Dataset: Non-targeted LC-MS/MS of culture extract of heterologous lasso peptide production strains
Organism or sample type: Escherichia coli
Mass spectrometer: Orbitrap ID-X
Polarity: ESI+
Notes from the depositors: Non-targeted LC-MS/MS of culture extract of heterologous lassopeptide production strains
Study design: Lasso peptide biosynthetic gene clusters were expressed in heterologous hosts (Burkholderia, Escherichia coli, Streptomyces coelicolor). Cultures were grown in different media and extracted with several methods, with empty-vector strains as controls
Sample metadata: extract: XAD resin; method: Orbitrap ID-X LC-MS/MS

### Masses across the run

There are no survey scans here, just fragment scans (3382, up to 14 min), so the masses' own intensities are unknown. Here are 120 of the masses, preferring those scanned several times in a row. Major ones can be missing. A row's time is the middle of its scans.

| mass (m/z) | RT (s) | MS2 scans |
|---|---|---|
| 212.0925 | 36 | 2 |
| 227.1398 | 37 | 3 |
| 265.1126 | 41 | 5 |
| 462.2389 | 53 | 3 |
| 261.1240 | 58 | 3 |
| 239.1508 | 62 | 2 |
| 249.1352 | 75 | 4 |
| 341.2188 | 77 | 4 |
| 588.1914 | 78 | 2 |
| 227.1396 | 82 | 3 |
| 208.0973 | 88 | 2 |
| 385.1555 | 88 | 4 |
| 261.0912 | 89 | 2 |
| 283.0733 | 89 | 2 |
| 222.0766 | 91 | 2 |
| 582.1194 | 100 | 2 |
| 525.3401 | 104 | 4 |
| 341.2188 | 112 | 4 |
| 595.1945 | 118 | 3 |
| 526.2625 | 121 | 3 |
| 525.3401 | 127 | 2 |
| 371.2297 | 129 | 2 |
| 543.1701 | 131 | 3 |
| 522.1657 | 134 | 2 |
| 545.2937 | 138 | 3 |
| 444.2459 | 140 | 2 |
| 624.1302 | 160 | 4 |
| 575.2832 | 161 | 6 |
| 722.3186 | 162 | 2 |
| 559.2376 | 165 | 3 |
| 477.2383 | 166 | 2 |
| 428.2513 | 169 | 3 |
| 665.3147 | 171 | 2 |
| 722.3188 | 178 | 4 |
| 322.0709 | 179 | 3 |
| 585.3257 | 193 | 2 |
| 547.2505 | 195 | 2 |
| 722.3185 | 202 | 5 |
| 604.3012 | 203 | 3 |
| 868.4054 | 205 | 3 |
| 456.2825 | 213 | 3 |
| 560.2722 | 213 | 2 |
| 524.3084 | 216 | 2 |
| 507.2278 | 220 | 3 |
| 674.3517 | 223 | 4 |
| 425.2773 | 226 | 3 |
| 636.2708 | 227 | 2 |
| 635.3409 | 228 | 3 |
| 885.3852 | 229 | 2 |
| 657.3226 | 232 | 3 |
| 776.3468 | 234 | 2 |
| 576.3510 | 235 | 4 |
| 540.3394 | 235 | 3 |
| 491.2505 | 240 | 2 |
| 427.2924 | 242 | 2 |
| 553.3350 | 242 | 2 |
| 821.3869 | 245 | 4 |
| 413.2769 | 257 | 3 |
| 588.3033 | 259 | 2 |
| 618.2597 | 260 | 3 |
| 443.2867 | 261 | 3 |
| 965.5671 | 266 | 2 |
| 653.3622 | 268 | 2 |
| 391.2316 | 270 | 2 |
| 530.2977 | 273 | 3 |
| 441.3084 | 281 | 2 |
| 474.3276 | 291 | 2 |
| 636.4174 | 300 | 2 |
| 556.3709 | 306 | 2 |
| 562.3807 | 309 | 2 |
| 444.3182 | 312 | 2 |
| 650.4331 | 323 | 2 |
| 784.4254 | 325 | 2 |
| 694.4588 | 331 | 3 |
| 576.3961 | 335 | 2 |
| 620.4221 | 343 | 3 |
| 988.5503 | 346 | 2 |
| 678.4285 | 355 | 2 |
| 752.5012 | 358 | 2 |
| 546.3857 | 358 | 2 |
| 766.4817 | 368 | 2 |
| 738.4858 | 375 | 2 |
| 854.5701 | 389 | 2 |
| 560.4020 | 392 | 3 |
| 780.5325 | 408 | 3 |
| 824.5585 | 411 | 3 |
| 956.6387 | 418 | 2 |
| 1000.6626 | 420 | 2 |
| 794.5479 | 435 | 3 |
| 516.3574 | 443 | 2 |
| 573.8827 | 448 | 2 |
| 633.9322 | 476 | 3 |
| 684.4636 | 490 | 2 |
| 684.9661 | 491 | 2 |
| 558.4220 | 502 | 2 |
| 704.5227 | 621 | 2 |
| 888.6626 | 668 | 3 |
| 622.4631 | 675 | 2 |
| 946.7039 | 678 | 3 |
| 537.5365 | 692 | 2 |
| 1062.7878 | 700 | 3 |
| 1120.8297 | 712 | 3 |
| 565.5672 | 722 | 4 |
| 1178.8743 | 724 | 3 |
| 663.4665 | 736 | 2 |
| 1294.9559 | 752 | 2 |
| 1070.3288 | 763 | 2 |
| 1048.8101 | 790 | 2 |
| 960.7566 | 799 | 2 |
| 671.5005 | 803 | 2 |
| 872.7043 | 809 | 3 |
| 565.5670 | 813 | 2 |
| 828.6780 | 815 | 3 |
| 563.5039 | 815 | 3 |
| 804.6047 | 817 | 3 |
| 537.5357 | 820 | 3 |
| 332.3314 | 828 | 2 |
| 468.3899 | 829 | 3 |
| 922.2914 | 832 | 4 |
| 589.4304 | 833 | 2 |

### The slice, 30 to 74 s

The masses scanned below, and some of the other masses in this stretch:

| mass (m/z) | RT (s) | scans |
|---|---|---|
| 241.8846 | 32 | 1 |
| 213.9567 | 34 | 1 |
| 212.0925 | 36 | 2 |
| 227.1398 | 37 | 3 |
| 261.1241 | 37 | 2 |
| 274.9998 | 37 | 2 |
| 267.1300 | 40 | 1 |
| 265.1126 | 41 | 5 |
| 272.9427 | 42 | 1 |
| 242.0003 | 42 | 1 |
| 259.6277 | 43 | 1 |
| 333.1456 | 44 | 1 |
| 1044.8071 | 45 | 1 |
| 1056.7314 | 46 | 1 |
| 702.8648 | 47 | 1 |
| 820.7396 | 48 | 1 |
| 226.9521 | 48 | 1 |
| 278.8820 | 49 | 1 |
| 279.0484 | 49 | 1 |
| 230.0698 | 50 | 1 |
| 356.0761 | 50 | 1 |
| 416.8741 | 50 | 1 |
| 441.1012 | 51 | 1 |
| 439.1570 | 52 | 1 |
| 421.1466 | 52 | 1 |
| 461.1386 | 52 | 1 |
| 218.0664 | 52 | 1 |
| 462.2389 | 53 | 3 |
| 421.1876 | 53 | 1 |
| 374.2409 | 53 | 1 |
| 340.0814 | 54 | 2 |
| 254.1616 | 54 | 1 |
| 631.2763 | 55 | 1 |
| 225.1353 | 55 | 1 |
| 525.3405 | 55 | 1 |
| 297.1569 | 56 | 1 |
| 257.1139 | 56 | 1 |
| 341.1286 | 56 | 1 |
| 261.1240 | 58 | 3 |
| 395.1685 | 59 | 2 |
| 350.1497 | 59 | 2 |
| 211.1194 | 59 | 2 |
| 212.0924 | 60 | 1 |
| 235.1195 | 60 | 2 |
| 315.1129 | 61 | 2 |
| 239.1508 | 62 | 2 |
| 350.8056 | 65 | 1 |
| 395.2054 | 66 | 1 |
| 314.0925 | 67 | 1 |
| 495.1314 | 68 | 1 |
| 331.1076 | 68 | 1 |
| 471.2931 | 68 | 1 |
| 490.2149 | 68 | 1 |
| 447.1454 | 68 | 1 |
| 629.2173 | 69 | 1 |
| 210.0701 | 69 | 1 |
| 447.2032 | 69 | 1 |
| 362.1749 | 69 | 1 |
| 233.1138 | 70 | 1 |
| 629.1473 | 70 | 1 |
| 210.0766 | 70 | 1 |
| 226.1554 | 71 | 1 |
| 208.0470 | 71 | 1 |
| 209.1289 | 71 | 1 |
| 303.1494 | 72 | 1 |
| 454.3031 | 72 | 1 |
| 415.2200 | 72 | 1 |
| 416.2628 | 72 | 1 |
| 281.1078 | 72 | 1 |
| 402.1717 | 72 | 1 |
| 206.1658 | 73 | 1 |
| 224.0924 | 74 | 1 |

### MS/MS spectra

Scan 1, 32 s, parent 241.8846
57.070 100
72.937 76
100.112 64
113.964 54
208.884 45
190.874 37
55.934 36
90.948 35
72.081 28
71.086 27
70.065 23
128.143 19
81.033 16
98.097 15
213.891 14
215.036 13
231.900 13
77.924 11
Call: No formula scored well. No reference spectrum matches.

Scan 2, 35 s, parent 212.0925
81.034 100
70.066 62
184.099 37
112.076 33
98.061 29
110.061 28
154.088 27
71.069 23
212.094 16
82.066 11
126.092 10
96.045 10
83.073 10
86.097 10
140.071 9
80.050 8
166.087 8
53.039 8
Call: Ion formula C10H14NO4+; adduct and structure open. Estimated probability 0.99.
Assigned peaks:
  212.094: C10H14NO4+ precursor
  166.087: C9H12NO2+ loss of CH2O2
  140.071: C7H10NO2+ loss of C3H4O2
  126.092: C7H12NO+ loss of C3H2O3
  112.076: C6H10NO+
  110.061: C6H8NO+
  98.061: C5H8NO+
  96.045: C5H6NO+
  82.066: C5H8N+
  81.034: C5H5O+
  80.050: C5H6N+
  70.066: C4H8N+
  53.039: C4H5+

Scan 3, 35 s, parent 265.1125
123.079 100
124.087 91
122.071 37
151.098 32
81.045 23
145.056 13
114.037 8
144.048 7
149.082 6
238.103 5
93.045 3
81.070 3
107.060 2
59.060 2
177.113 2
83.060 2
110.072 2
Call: Tentative composition C12H17N4OS+. Estimated probability 0.82. Likely class: Diazines.
Assigned peaks:
  151.098: C7H11N4+
  149.082: C7H9N4+
  144.048: C6H10NOS+
  124.087: C6H10N3+
  123.079: C6H9N3+•
  122.071: C6H8N3+
  114.037: C5H8NS+
  81.045: C4H5N2+

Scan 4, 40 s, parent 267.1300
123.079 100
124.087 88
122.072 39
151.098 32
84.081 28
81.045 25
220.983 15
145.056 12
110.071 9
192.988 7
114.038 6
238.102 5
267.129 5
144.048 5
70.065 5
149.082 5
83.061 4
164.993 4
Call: By mass alone: 84.081 C5H10N+, 81.045 C4H5N2+. No formula scored well. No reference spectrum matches.

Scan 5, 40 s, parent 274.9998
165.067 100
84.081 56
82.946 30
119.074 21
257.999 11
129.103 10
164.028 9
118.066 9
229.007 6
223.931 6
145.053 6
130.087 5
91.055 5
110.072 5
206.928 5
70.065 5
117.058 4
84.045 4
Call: No formula scored well. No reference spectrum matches.

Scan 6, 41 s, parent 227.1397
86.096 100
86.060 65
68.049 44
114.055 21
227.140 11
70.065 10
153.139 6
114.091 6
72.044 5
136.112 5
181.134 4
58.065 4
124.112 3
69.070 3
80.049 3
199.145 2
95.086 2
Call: [M+H]+ of C11H18N2O3. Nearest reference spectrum cyclo(L-Leu-L-4-Hyp), CC(C)CC1NC(=O)C2CC(O)CN2C1=O; the fit is partial, so an isomer is as likely. Belongs to Organic acids and derivatives > Carboxylic acids and derivatives.
Assigned peaks:
  227.140: C11H19N2O3+ precursor
  199.145: C10H19N2O2+ loss of CO
  181.134: C10H17N2O+ loss of CH2O2
  153.139: C9H17N2+ loss of C2H2O3
  136.112: C9H14N+ loss of C2H5NO3
  124.112: C8H14N+
  114.091: C6H12NO+
  114.055: C5H8NO2+
  86.096: C5H12N+
  86.060: C4H8NO+
  80.049: C5H6N+
  72.044: C3H6NO+
  70.065: C4H8N+
  69.070: C5H9+
  68.049: C4H6N+
  58.065: C3H8N+

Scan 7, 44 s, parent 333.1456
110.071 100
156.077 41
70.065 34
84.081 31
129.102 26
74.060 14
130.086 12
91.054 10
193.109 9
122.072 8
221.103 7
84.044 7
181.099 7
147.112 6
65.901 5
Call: By mass alone: 156.077 C6H10N3O2+, 147.112 C6H15N2O2+, 130.086 C6H12NO2+, 129.102 C6H13N2O+, 110.071 C5H8N3+, 91.054 C7H7+, 84.081 C5H10N+, 84.044 C4H6NO+, 74.060 C3H8NO+, 70.065 C4H8N+. No formula scored well. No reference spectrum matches.

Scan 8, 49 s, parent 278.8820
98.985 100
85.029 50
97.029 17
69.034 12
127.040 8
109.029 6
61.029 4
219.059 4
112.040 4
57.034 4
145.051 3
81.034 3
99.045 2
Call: By mass alone: 69.034 C4H5O+. No formula scored well. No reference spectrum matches.

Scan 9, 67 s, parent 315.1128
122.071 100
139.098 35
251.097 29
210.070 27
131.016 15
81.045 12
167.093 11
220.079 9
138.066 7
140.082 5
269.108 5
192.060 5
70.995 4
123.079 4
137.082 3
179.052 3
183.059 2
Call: Tentative composition C12H19N4O4S+. Estimated probability 0.64.
Assigned peaks:
  269.108: C11H17N4O2S+ loss of CH2O2
  251.097: C11H15N4OS+ loss of CH2O2 + H2O
  210.070: C9H12N3OS+
  192.060: C9H10N3S+
  167.093: C7H11N4O+
  140.082: C6H10N3O+
  139.098: C6H11N4+
  138.066: C6H8N3O+
  131.016: C5H7O2S+
  122.071: C6H8N3+
  81.045: C4H5N2+
  70.995: C3H3S+
Candidates for C12H18N4O4S [M+H]+, with the chance of each:
  CC(=C(CCO)S(=O)O)N(C=O)Cc1cnc(C)nc1N (0.12)
  not listed (0.88)

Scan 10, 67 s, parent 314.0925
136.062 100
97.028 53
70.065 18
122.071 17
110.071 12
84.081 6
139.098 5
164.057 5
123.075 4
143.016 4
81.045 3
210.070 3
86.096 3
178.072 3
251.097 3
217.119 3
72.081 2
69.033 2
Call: [M+H]+ of C11H15N5O4S; best candidate, uncertain: 5'-Deoxy-5'-(methylsulfinyl)adenosine, C[S+]([O-])CC1OC(n2cnc3c(N)ncnc32)C(O)C1O. Estimated probability 0.68. Likely class: 5'-deoxyribonucleosides.
Assigned peaks:
  164.057: C6H6N5O+
  139.098: C6H11N4+
  136.062: C5H6N5+
  122.071: C6H8N3+
  110.071: C5H8N3+
  97.028: C5H5O2+
  84.081: C5H10N+
  70.065: C4H8N+
Candidates for C11H15N5O4S [M+H]+, with the chance of each:
  5'-Deoxy-5'-(methylsulfinyl)adenosine, C[S+]([O-])CC1OC(n2cnc3c(N)ncnc32)C(O)C1O (0.68)
  not listed (0.32)

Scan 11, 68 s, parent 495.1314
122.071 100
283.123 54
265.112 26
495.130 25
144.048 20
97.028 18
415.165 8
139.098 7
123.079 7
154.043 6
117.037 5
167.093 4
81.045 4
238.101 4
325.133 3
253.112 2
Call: By mass alone: 139.098 C6H11N4+, 122.071 C6H8N3+, 97.028 C5H5O2+. No formula scored well. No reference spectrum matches.

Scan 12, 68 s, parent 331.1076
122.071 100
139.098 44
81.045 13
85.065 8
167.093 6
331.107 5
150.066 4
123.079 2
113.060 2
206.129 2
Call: C12H19N4O5S+; most likely C12H18N4O5S as [M+H]+. No structure assigned. Estimated probability 0.95.
Assigned peaks:
  331.107: C12H19N4O5S+ precursor
  167.093: C7H11N4O+
  150.066: C7H8N3O+
  139.098: C6H11N4+
  122.071: C6H8N3+
  85.065: C5H9O+
  81.045: C4H5N2+
Candidates for C12H18N4O5S [M+H]+, with the chance of each:
  CC(=C(CCO)S(=O)(=O)O)N(C=O)Cc1cnc(C)nc1N (0.34)
  not listed (0.66)

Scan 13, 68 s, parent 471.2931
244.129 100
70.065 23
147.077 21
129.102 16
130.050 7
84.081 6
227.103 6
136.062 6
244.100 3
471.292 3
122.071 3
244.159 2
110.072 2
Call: Ion formula C21H39N6O6+; adduct and structure open. Estimated probability 1.00. Likely class: Carboxylic acids and derivatives.
Assigned peaks:
  471.292: C21H39N6O6+ precursor
  244.129: C10H18N3O4+
  227.103: C10H15N2O4+
  147.077: C5H11N2O3+
  136.062: C5H6N5+
  130.050: C5H8NO3+
  129.102: C6H13N2O+
  84.081: C5H10N+
  70.065: C4H8N+

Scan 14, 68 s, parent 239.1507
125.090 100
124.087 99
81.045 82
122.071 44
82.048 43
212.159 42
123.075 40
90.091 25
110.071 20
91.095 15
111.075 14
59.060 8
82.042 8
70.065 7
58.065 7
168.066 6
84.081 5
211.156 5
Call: C11H19N4O2+; most likely C11H18N4O2 as [M+H]+. No structure assigned. A better scan would help confirm this. Estimated probability 0.73.
Assigned peaks:
  124.087: C6H10N3+
  122.071: C6H8N3+
  110.071: C5H8N3+
  90.091: C4H12NO+
  84.081: C5H10N+
  81.045: C4H5N2+
  70.065: C4H8N+
  59.060: C2H7N2+
  58.065: C3H8N+
Candidates for C11H18N4O2 [M+H]+, with the chance of each:
  Cc1ncc(CN(C=O)C(C)CCO)c(N)n1 (in silico) (0.06)
  CCC(CO)N(C=O)Cc1cnc(C)nc1N (in silico) (0.04)
  not listed (0.90)

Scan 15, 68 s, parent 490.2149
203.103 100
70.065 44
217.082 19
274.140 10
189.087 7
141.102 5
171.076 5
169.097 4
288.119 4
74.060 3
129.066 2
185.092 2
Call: C19H32N5O10+; most likely C19H31N5O10 as [M+H]+. No structure assigned. Estimated probability 1.00. Likely class: Polypeptides.
Assigned peaks:
  274.140: C11H20N3O5+
  217.082: C8H13N2O5+
  203.103: C8H15N2O4+
  189.087: C7H13N2O4+
  171.076: C7H11N2O3+
  141.102: C7H13N2O+
  70.065: C4H8N+

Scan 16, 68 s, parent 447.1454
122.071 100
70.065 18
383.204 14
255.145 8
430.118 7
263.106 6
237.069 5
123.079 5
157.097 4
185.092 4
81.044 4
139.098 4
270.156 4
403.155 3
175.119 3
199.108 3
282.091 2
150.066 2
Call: By mass alone: 122.071 C6H8N3+, 70.065 C4H8N+. Ranked ion formulas (unconfirmed): C19H23N6O5S+ 0.38. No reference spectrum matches.

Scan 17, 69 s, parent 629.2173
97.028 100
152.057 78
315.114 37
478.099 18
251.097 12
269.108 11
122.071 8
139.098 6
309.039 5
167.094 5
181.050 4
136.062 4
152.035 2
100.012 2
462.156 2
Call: By mass alone: 139.098 C6H11N4+, 122.071 C6H8N3+, 97.028 C5H5O2+. No formula scored well. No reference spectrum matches.

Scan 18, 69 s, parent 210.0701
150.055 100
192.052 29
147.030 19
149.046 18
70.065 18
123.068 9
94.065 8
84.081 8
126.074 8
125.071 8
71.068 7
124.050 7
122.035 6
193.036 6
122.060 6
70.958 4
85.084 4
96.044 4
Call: By mass alone: 125.071 C6H9N2O+, 124.050 C5H6N3O+, 122.035 C5H4N3O+, 94.065 C6H8N+, 84.081 C5H10N+, 70.065 C4H8N+. No formula scored well. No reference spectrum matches.

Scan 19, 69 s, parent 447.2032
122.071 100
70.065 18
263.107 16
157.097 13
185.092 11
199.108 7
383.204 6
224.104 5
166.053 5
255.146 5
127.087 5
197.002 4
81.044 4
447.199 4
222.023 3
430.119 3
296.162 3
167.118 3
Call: By mass alone: 157.097 C7H13N2O2+, 122.071 C6H8N3+, 70.065 C4H8N+. Ranked ion formulas (unconfirmed): C17H31N6O6S+ 0.13. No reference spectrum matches.

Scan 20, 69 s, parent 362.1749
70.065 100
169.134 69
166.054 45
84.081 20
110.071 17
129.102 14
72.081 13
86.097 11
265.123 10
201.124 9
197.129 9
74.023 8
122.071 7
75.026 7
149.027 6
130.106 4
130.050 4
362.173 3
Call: By mass alone: 169.134 C9H17N2O+, 129.102 C6H13N2O+, 122.071 C6H8N3+, 110.071 C5H8N3+, 86.097 C5H12N+, 84.081 C5H10N+, 74.023 C2H4NO2+, 72.081 C4H10N+, 70.065 C4H8N+. Ranked ion formulas (unconfirmed): C15H28N3O5S+ 0.40. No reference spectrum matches.

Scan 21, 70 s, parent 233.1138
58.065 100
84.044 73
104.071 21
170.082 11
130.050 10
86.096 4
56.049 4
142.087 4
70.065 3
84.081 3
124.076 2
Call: [M+H]+ of C9H16N2O5, probably gamma-Glutamyl-2-aminobutyric acid, CCC(NC(=O)CCC(N)C(=O)O)C(=O)O. Estimated probability 0.83. Likely class: Carboxylic acids and derivatives.
Assigned peaks:
  170.082: C8H12NO3+ loss of CH5NO2
  130.050: C5H8NO3+
  104.071: C4H10NO2+
  86.096: C5H12N+
  84.044: C4H6NO+
  58.065: C3H8N+
Candidates for C9H16N2O5 [M+H]+, with the chance of each:
  gamma-Glutamyl-2-aminobutyric acid, CCC(NC(=O)CCC(N)C(=O)O)C(=O)O (0.83)
  not listed (0.17)

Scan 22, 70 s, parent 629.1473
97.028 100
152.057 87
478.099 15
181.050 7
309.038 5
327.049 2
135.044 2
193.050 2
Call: C20H26N10O12P+; most likely C20H25N10O12P as [M+H]+. No structure assigned. Estimated probability 0.93. Likely class: Purine nucleotides.
Assigned peaks:
  478.099: C16H17N9O7P+
  152.057: C5H6N5O+
  97.028: C5H5O2+
Candidates for C20H25N10O12P [M+H]+, with the chance of each:
  Nc1nc2c(ncn2C2OC(COP(=O)(O)OC3C(CO)OC(n4cnc5c(=O)[nH]c(N)nc54)C3O)C(O)C2O)c(=O)[nH]1 (0.26)
  Nc1nc2c(ncn2C2OC(COP(=O)(O)OC3C(O)C(CO)OC3n3cnc4c(=O)[nH]c(N)nc43)C(O)C2O)c(=O)[nH]1 (0.15)
  Nc1nc2c(ncn2C2OC(COP(=O)(O)OCC3OC(n4cnc5c(=O)[nH]c(N)nc54)C(O)C3O)C(O)C2O)c(=O)[nH]1 (0.09)
  not listed (0.50)

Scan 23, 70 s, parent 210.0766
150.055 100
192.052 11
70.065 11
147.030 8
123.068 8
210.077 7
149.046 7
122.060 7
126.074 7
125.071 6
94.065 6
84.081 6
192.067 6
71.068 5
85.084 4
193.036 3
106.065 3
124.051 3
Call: C10H12NO4+; most likely C10H11NO4 as [M+H]+. No structure assigned. Estimated probability 0.86.
Assigned peaks:
  210.077: C10H12NO4+ precursor
  150.055: C8H8NO2+ loss of C2H4O2
  122.060: C7H8NO+ loss of C3H4O3
  94.065: C6H8N+
  70.065: C4H8N+

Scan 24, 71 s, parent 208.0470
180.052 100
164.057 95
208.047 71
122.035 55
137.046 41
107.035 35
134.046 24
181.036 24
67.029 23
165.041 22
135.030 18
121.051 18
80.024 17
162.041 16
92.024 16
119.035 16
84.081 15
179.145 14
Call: C7H6N5O3+; most likely C7H5N5O3 as [M+H]+. No structure assigned. Estimated probability 1.00.
Assigned peaks:
  208.047: C7H6N5O3+ precursor
  181.036: C6H5N4O3+ loss of HCN
  180.052: C6H6N5O2+ loss of CO
  165.041: C6H5N4O2+ loss of HNCO
  164.057: C6H6N5O+ loss of CO2
  162.041: C6H4N5O+ loss of CH2O2
  137.046: C5H5N4O+ loss of C2HNO2
  135.030: C5H3N4O+ loss of C2H3NO2
  134.046: C5H4N5+ loss of C2H2O3
  122.035: C5H4N3O+ loss of C2H2N2O2
  121.051: C5H5N4+ loss of C2HNO3
  119.035: C5H3N4+ loss of C2H3NO3
  107.035: C4H3N4+
  92.024: C4H2N3+
  80.024: C3H2N3+
  67.029: C3H3N2+
Candidates for C7H5N5O3 [M+H]+, with the chance of each:
  Pterin-6-carboxylic acid, N=c1nc(O)c2nc(C(=O)O)cnc2[nH]1 (0.23)
  not listed (0.77)

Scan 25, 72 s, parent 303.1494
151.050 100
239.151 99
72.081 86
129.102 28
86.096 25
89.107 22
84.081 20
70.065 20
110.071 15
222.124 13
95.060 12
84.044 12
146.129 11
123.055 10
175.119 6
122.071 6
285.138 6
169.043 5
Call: Ranked ion formulas (unconfirmed): C12H23N4O3S+ 0.86. The first would be C12H22N4O3S as [M+H]+. Assuming C12H23N4O3S+: peaks explained: 285.138 C12H21N4O2S+, 239.151 C11H19N4O2+, 222.124 C11H16N3O2+, 175.119 C6H15N4O2+, 169.043 C7H9N2OS+, 151.050 C7H7N2O2+, 146.129 C6H16N3O+, 129.102 C6H13N2O+, 123.055 C6H7N2O+, 122.071 C6H8N3+, 110.071 C5H8N3+, 95.060 C5H7N2+, 89.107 C4H13N2+, 86.096 C5H12N+, 84.081 C5H10N+, 84.044 C4H6NO+, 72.081 C4H10N+, 70.065 C4H8N+. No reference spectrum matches.

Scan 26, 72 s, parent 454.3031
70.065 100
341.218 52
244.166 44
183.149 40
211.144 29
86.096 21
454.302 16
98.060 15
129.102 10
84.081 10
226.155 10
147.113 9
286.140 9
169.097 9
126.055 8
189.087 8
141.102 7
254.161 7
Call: C22H40N5O5+; most likely C22H39N5O5 as [M+H]+. No structure assigned. Estimated probability 0.98. Likely class: Polypeptides.
Assigned peaks:
  454.302: C22H40N5O5+ precursor
  341.218: C16H29N4O4+
  286.140: C12H20N3O5+
  254.161: C11H20N5O2+
  244.166: C11H22N3O3+
  226.155: C11H20N3O2+
  211.144: C11H19N2O2+
  189.087: C7H13N2O4+
  183.149: C10H19N2O+
  169.097: C8H13N2O2+
  147.113: C6H15N2O2+
  141.102: C7H13N2O+
  129.102: C6H13N2O+
  126.055: C6H8NO2+
  98.060: C5H8NO+
  86.096: C5H12N+
  84.081: C5H10N+
  70.065: C4H8N+
Candidates for C22H39N5O5 [M+H]+, with the chance of each:
  CCC(C)C(N)C(=O)N1CCCC1C(=O)N1CCCC1C(=O)NC(CCCCN)C(=O)O (in silico) (0.20)
  not listed (0.80)

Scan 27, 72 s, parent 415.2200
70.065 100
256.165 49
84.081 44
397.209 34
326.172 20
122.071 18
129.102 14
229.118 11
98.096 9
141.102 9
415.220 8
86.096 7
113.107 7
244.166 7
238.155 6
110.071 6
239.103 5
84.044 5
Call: C18H31N4O7+; most likely C18H30N4O7 as [M+H]+. No structure assigned. Estimated probability 0.92.
Assigned peaks:
  415.220: C18H31N4O7+ precursor
  397.209: C18H29N4O6+ loss of H2O
  326.172: C15H24N3O5+ loss of C3H7NO2
  256.165: C12H22N3O3+
  244.166: C11H22N3O3+
  239.103: C11H15N2O4+
  238.155: C12H20N3O2+
  229.118: C10H17N2O4+
  141.102: C7H13N2O+
  129.102: C6H13N2O+
  122.071: C6H8N3+
  113.107: C6H13N2+
  110.071: C5H8N3+
  98.096: C6H12N+
  86.096: C5H12N+
  84.081: C5H10N+
  84.044: C4H6NO+
  70.065: C4H8N+

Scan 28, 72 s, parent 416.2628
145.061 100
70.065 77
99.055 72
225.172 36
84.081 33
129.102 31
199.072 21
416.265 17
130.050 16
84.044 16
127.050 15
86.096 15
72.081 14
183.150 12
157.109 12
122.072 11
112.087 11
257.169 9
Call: By mass alone: 145.061 C5H9N2O3+, 130.050 C5H8NO3+, 129.102 C6H13N2O+, 127.050 C5H7N2O2+, 112.087 C5H10N3+, 99.055 C4H7N2O+, 86.096 C5H12N+, 84.081 C5H10N+, 84.044 C4H6NO+, 72.081 C4H10N+, 70.065 C4H8N+. No formula scored well. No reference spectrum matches.

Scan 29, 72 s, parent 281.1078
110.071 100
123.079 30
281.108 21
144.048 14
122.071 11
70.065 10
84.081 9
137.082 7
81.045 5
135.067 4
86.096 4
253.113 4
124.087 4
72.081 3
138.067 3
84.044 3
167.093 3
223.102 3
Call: C12H17N4O2S+; most likely C12H16N4O2S as [M+H]+. No structure assigned. Estimated probability 0.84. Likely class: Diazines.
Assigned peaks:
  281.108: C12H17N4O2S+ precursor
  144.048: C6H10NOS+
  137.082: C6H9N4+
  135.067: C6H7N4+
  123.079: C6H9N3+•
  122.071: C6H8N3+
  110.071: C5H8N3+
  84.081: C5H10N+
  81.045: C4H5N2+
  70.065: C4H8N+
Candidates for C12H16N4O2S [M+H]+, with the chance of each:
  Cc1ncc(Cn2c(C)c(CCO)sc2=O)c(N)n1 (0.26)
  not listed (0.74)

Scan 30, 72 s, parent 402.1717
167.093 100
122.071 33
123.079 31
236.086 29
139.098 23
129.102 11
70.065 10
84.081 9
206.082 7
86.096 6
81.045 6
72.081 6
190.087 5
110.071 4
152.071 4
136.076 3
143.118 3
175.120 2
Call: By mass alone: 139.098 C6H11N4+, 129.102 C6H13N2O+, 122.071 C6H8N3+, 86.096 C5H12N+, 84.081 C5H10N+, 81.045 C4H5N2+, 72.081 C4H10N+, 70.065 C4H8N+. Ranked ion formulas (unconfirmed): C18H24N7O2S+ 0.09. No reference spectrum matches.

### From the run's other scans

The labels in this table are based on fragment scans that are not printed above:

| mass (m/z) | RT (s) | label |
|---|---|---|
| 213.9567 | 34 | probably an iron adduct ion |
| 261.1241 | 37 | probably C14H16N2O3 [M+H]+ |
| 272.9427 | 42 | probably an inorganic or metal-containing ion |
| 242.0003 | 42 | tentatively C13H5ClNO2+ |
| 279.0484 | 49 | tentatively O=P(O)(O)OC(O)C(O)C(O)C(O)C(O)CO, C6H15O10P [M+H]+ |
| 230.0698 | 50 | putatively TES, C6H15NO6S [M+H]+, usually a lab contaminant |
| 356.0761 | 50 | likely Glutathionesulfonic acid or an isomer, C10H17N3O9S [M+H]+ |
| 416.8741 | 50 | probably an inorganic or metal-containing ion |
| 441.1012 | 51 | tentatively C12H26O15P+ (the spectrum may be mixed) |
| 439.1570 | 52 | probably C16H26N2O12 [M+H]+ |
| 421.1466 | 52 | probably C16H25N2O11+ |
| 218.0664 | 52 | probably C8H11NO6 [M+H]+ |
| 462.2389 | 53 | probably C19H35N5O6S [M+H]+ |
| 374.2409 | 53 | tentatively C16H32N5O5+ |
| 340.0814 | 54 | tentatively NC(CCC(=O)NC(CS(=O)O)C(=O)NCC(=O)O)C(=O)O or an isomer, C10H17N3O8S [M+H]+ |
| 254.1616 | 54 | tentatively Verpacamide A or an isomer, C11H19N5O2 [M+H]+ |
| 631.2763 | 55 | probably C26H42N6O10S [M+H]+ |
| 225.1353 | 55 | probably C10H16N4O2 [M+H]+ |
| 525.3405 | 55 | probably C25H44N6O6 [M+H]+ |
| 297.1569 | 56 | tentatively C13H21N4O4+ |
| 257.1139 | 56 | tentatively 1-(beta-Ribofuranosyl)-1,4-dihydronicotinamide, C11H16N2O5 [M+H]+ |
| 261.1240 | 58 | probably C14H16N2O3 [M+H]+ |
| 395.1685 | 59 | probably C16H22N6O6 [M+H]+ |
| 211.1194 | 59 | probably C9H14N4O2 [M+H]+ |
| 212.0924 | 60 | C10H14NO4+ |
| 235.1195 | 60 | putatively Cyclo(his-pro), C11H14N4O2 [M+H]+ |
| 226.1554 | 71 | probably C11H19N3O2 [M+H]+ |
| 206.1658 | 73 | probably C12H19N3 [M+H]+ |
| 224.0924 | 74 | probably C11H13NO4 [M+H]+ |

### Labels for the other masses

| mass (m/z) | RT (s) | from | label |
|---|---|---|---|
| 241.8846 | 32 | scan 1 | not assigned |
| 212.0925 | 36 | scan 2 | C10H14NO4+ |
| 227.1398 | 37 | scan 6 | tentatively cyclo(L-Leu-L-4-Hyp) or an isomer, C11H18N2O3 [M+H]+ |
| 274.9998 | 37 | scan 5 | not assigned |
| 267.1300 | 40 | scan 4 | not assigned |
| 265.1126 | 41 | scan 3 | tentatively C12H17N4OS+ |
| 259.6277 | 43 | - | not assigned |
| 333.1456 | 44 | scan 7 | not assigned |
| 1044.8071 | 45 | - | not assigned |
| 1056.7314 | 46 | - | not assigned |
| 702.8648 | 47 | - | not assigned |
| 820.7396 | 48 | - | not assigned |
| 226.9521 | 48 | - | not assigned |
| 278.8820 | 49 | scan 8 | not assigned |
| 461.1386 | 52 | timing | probably [M+Na]+ of the molecule that gives 439.1570 (C16H26N2O12) |
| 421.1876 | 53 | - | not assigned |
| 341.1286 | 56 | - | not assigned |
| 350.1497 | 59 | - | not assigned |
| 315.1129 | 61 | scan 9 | tentatively C12H19N4O4S+ |
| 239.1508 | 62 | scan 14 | probably C11H18N4O2 [M+H]+ |
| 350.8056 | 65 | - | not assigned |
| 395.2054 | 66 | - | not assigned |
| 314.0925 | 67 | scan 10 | tentatively 5'-Deoxy-5'-(methylsulfinyl)adenosine, C11H15N5O4S [M+H]+ |
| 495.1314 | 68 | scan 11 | not assigned |
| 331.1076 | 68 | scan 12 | probably C12H18N4O5S [M+H]+ |
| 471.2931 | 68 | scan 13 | C21H39N6O6+ |
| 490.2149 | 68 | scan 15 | probably C19H31N5O10 [M+H]+ |
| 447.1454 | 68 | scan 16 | not assigned |
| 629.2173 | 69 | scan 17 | not assigned |
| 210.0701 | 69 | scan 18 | not assigned |
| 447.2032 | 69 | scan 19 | not assigned |
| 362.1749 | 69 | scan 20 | not assigned |
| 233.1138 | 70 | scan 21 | likely gamma-Glutamyl-2-aminobutyric acid, C9H16N2O5 [M+H]+ |
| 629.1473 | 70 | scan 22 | probably C20H25N10O12P [M+H]+ |
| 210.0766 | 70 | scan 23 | probably C10H11NO4 [M+H]+ |
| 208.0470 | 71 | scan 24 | probably C7H5N5O3 [M+H]+ |
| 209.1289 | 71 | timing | probably [M+H-NH3]+ of the molecule that gives 226.1554 (C11H19N3O2) |
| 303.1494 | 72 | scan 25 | not assigned |
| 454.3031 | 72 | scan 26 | probably C22H39N5O5 [M+H]+ |
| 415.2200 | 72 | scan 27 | probably C18H30N4O7 [M+H]+ |
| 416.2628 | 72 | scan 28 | not assigned |
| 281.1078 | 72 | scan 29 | probably C12H16N4O2S [M+H]+ |
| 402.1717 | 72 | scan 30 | not assigned |

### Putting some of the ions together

- At 52 s, 2 masses probably come from one molecule, C16H26N2O12: 439.1570 [M+H]+ and 461.1386 [M+Na]+.
- At 71 s, 2 masses probably come from one molecule, C11H19N3O2: 226.1554 [M+H]+ and 209.1289 [M+H-NH3]+.